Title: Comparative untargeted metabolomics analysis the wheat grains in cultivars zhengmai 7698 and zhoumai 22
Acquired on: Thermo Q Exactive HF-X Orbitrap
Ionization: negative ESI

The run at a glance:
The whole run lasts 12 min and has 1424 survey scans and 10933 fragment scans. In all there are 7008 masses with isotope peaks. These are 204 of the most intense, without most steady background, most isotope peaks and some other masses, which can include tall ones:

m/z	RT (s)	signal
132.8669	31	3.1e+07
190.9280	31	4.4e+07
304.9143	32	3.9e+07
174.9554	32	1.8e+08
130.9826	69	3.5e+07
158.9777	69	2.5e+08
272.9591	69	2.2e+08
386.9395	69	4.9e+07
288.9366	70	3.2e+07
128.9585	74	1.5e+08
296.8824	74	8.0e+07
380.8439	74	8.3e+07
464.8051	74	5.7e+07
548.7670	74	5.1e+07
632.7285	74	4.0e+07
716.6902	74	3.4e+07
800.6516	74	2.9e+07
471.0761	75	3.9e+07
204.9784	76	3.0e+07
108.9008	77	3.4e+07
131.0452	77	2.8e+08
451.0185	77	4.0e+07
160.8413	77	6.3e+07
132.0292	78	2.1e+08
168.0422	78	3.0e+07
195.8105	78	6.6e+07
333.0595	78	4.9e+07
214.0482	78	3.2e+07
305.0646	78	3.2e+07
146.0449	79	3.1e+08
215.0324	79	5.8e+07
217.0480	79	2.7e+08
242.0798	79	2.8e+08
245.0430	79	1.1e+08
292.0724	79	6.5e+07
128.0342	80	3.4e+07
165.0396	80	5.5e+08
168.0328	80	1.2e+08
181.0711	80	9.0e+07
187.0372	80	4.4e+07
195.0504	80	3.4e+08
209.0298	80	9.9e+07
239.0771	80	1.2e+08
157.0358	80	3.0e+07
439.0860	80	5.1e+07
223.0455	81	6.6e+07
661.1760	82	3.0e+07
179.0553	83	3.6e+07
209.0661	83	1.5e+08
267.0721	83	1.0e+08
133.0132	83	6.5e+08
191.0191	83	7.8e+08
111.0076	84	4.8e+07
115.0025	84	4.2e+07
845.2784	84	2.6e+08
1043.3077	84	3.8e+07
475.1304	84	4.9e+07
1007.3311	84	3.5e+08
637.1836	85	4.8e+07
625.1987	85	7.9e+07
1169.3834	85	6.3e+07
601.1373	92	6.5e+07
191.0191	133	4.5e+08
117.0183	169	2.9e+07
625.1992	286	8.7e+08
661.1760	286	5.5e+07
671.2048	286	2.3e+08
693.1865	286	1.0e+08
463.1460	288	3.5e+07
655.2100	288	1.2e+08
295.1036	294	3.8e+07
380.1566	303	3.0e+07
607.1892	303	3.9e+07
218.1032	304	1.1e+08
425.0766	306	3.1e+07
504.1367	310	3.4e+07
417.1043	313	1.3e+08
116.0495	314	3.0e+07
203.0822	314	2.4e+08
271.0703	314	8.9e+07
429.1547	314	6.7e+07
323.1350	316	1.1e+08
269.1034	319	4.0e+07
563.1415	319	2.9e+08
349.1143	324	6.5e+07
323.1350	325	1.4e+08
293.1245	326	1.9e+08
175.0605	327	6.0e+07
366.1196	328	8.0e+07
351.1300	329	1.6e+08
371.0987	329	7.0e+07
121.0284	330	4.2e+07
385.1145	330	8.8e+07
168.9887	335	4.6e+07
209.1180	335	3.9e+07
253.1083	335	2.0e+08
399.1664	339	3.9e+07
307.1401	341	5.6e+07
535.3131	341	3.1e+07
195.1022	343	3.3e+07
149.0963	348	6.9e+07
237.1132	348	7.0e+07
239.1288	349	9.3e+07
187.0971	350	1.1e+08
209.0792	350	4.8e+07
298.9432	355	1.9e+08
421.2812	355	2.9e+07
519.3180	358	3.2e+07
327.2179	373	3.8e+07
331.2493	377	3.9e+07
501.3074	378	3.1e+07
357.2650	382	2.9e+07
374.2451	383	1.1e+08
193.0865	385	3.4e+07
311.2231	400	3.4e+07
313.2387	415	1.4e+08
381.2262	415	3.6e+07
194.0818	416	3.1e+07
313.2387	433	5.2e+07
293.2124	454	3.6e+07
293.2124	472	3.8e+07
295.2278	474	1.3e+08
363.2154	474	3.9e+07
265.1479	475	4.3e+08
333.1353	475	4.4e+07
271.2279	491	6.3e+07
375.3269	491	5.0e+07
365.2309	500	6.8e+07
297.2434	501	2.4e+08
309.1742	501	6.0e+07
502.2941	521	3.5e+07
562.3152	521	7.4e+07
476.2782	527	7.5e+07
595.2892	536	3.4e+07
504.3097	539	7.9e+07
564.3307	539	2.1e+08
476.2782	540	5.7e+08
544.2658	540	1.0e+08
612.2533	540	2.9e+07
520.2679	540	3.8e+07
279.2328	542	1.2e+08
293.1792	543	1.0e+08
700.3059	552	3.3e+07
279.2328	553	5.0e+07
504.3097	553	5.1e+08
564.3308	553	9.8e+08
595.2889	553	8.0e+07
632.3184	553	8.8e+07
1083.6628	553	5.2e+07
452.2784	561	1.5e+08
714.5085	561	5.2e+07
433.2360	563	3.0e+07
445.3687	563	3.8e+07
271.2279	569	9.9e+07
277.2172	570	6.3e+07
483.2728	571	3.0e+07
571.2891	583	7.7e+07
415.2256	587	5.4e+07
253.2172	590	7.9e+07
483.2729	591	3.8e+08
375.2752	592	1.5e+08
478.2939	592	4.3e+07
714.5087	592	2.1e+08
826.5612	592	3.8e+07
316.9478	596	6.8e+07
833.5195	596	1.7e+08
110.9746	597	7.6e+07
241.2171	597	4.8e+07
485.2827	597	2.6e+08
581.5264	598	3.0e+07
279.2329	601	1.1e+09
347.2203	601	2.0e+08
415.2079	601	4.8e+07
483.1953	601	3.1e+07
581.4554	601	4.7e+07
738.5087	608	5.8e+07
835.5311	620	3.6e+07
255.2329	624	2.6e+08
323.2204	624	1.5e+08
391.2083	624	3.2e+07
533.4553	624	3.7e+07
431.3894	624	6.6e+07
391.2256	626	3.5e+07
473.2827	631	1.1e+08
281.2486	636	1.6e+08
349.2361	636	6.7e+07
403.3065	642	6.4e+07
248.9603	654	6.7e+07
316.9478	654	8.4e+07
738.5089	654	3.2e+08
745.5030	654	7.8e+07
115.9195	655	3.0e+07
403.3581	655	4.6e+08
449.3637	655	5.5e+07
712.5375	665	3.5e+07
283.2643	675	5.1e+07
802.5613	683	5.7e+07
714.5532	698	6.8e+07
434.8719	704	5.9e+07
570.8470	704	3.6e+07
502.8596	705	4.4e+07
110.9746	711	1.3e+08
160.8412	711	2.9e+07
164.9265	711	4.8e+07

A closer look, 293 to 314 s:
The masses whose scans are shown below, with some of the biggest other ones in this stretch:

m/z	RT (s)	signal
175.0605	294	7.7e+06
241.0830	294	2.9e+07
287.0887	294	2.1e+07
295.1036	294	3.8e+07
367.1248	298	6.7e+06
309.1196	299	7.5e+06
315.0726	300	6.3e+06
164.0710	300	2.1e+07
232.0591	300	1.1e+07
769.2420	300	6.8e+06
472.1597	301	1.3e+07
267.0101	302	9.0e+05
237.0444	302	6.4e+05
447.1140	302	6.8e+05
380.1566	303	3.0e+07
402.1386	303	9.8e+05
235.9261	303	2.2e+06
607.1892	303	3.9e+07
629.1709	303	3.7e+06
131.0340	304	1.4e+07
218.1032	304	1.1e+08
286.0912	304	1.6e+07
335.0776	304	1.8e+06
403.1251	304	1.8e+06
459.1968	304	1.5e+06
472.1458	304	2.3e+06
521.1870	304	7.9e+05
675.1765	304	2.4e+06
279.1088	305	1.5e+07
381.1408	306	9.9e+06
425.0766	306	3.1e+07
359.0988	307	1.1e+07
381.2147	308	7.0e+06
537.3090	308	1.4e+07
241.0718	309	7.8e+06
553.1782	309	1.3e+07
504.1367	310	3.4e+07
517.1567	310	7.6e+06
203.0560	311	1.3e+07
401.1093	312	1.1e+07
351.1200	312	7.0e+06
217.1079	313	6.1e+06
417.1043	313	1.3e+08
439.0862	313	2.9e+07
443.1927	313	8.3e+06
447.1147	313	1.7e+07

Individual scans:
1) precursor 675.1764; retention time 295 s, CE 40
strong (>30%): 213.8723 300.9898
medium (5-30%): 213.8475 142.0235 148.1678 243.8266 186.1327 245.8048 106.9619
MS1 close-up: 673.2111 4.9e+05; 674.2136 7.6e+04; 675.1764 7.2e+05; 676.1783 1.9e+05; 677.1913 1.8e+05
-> Best ion formula, uncertain: C26H36NaO19-. This ion alone may not settle the call. Much of the strong signal is not assigned to this ion.

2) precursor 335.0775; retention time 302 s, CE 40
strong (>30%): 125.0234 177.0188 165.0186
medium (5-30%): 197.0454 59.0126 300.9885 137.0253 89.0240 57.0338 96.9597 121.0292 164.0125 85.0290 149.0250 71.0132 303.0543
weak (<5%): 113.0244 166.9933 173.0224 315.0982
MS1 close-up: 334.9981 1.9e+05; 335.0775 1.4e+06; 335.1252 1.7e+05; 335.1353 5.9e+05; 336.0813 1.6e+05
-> Best ion formula, uncertain: C16H15O8-.
Assigned peaks: m/z 57.0338 C3H5O- | m/z 59.0126 C2H3O2- | m/z 71.0132 C3H3O2- | m/z 85.0290 C4H5O2- | m/z 89.0240 C3H5O3- | m/z 113.0244 C5H5O3- | m/z 121.0292 C7H5O2- | m/z 125.0234 C6H5O3- | m/z 165.0186 C8H5O4- | m/z 177.0188 C9H5O4-

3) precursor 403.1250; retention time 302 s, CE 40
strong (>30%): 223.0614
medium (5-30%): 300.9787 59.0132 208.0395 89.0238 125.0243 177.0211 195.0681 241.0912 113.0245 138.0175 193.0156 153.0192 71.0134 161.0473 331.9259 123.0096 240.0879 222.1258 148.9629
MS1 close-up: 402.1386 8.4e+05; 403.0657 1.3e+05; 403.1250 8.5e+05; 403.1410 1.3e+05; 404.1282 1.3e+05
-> Best ion formula, uncertain: C17H23O11-.

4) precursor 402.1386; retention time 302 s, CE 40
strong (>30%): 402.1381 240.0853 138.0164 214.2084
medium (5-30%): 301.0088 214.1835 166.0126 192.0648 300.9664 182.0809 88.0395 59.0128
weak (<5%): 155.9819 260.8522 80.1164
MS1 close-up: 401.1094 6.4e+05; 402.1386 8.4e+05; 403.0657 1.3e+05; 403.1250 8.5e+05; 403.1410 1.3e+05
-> Precursor loses C6H10O5 to 240.0853. No formula scored well. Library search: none.

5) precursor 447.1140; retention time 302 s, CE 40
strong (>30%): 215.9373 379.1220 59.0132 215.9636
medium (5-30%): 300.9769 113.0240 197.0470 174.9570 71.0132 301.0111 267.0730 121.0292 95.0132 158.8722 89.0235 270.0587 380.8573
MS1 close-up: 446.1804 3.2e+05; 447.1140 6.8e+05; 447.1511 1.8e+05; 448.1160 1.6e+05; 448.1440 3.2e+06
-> Best ion formula, uncertain: C18H23O13-. This ion alone may not settle the call.
Assigned peaks: m/z 59.0132 C2H3O2- | m/z 71.0132 C3H3O2- | m/z 89.0235 C3H5O3- | m/z 95.0132 C5H3O2- | m/z 113.0240 C5H5O3- | m/z 121.0292 C7H5O2-

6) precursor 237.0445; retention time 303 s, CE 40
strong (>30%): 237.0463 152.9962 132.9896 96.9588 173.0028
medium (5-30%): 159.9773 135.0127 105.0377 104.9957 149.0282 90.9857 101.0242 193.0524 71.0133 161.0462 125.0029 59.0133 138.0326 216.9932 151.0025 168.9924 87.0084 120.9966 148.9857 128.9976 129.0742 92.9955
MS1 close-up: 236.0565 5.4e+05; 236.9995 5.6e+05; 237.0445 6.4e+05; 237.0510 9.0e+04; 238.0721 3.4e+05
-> No formula scored well. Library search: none. The spectrum may be mixed.

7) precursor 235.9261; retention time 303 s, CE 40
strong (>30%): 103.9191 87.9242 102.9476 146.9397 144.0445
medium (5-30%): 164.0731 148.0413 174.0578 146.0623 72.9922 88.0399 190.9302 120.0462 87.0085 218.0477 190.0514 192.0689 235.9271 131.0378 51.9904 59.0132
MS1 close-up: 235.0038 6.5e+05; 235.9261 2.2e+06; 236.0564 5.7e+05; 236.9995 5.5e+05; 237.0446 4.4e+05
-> Likely inorganic or metal-containing ion. This scan alone may not settle the call.

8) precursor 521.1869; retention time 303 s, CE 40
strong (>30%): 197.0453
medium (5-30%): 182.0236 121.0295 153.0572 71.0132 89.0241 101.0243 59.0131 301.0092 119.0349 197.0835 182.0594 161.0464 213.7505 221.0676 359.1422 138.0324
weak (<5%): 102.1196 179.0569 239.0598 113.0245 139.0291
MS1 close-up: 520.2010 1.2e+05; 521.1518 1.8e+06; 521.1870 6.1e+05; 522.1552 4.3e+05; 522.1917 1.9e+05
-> No formula scored well. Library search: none. The spectrum may be mixed.

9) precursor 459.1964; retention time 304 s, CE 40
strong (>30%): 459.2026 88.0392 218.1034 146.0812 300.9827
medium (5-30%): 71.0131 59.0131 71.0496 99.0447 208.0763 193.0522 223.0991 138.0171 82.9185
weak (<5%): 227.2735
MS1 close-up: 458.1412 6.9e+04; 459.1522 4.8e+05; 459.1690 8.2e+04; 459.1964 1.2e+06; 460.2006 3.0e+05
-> Likely magnesium adduct ion: MgC16H36N2O9Cl-.

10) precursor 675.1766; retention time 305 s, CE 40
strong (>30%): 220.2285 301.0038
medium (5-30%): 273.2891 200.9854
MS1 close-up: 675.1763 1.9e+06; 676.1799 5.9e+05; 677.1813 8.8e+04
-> Best ion formula, uncertain: C26H36NaO19-. This ion alone may not settle the call. Much of the strong signal is not assigned to this ion.

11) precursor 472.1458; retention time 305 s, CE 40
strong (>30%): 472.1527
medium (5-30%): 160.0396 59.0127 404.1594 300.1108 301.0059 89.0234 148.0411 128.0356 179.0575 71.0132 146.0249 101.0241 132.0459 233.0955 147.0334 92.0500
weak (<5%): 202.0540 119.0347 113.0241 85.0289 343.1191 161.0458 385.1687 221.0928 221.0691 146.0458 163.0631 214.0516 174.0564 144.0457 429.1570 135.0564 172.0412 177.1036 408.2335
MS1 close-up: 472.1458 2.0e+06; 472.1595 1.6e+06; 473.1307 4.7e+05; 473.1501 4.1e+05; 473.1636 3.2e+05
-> No formula scored well. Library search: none.

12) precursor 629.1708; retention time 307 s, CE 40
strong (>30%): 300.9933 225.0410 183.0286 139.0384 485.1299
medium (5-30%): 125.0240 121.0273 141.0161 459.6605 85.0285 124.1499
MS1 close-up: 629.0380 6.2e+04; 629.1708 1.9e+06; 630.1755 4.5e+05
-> Best ion formula, uncertain: C25H34NaO17-. This ion alone may not settle the call.

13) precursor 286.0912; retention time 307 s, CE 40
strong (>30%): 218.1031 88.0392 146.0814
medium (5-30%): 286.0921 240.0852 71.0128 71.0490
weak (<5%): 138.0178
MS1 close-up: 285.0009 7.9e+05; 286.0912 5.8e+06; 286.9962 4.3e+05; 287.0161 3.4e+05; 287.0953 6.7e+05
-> Composition C10H17NNaO7-; not identified further. This ion alone may not settle the call.
Assigned peaks: m/z 71.0128 C3H3O2- | m/z 71.0490 C4H7O- | m/z 88.0392 C3H6NO2- | m/z 146.0814 C6H12NO3- | m/z 286.0921 C10H17NNaO7- (precursor)

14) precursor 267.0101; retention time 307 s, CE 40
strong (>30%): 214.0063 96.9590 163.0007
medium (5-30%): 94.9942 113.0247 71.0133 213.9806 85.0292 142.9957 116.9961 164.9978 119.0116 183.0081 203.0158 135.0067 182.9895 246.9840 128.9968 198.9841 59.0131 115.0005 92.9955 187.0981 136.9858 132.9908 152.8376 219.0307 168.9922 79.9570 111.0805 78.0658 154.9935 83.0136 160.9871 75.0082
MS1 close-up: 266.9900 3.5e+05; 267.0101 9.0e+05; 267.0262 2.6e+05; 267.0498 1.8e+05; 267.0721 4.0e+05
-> No formula scored well. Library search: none. The spectrum may be mixed.

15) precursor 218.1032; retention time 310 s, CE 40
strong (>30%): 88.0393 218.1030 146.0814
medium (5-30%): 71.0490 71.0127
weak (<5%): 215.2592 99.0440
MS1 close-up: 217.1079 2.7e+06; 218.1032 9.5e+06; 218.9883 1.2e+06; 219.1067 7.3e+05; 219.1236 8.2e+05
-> Level 2: pantothenic acid | C9H17NO5 | [M-H]- | OC(C(=O)NCCC(=O)O)C(C)(C)CO.
Assigned peaks: m/z 71.0127 C3H3O2- | m/z 71.0490 C4H7O- | m/z 88.0393 C3H6NO2- | m/z 99.0440 C5H7O2- | m/z 146.0814 C6H12NO3- loss of C3H4O2 | m/z 218.1030 C9H16NO5- (precursor)

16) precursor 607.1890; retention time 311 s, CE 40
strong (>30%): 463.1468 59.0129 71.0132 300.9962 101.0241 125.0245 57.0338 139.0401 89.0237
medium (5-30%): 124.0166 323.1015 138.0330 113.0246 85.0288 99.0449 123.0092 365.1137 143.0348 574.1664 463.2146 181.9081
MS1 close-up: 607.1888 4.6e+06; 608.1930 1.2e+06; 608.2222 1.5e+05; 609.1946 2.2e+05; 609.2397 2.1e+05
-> Ion C25H35O17-, likely [M-H]- of C25H36O17; structure open.
Assigned peaks: m/z 57.0338 C3H5O- | m/z 59.0129 C2H3O2- | m/z 71.0132 C3H3O2- | m/z 85.0288 C4H5O2- | m/z 89.0237 C3H5O3- | m/z 99.0449 C5H7O2- | m/z 101.0241 C4H5O3- | m/z 113.0246 C5H5O3- | m/z 124.0166 C6H4O3-• | m/z 125.0245 C6H5O3- | m/z 139.0401 C7H7O3- | m/z 143.0348 C6H7O4-

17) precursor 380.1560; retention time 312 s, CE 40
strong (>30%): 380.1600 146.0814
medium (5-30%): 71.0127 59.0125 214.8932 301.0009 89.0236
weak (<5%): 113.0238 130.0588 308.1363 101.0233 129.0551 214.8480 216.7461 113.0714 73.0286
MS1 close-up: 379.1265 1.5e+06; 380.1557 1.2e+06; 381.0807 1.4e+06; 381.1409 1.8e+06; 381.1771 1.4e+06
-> No formula scored well. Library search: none.

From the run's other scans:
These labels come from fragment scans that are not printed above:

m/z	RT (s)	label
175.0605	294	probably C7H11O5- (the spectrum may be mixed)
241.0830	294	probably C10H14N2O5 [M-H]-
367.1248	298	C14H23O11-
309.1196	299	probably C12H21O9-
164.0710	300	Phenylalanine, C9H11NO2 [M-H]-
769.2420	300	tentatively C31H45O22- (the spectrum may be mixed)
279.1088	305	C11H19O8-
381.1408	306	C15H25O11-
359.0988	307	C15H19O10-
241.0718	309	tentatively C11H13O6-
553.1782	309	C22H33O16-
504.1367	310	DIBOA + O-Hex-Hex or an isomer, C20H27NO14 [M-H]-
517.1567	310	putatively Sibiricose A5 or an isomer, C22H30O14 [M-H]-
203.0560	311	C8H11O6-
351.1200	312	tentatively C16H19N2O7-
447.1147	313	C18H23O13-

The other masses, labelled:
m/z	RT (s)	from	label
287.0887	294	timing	probably [M+HCOO]- of the molecule that gives 241.0830 (C10H14N2O5)
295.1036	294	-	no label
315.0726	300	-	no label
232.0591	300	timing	probably [M-H+HCOONa]- of the molecule that gives 164.0710 (Phenylalanine)
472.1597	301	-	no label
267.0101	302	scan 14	no label
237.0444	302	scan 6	no label
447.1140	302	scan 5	tentatively C18H23O13-
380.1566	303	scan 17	no label
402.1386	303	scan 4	no label
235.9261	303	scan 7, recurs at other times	probably an inorganic or metal-containing ion (perhaps background, or a peak's tail)
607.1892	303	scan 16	probably C25H36O17 [M-H]-
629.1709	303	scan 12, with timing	probably [M+Na-2H]- of the molecule that gives 607.1892 (C25H36O17)
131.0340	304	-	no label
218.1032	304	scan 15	putatively pantothenic acid, C9H17NO5 [M-H]-
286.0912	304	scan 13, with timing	probably [M-H+HCOONa]- of the molecule that gives 218.1032 (putatively pantothenic acid)
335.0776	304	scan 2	tentatively C16H15O8-
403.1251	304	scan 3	tentatively C17H23O11-
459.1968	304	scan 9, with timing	probably [2M+Na-2H]- of the molecule that gives 218.1032 (putatively pantothenic acid)
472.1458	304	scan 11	no label
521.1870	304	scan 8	no label
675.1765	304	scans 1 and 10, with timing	probably [M-H+HCOONa]- of the molecule that gives 607.1892 (C25H36O17)
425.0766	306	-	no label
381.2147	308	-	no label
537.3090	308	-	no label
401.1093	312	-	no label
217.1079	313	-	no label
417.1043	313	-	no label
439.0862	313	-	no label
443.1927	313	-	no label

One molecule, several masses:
- At 294 s, 2 masses probably come from one molecule, C10H14N2O5: 241.0830 [M-H]- and 287.0887 [M+HCOO]-.
- At 300 s, 2 masses probably come from one molecule, Phenylalanine (C9H11NO2): 164.0710 [M-H]- and 232.0591 [M-H+HCOONa]-.
- At 303 s, 3 masses probably come from one molecule, C25H36O17: 607.1892 [M-H]-, 629.1709 [M+Na-2H]- and 675.1765 [M-H+HCOONa]-.
- At 304 s, 3 masses probably come from one molecule, putatively pantothenic acid (C9H17NO5): 218.1032 [M-H]-, 286.0912 [M-H+HCOONa]- and 459.1968 [2M+Na-2H]-.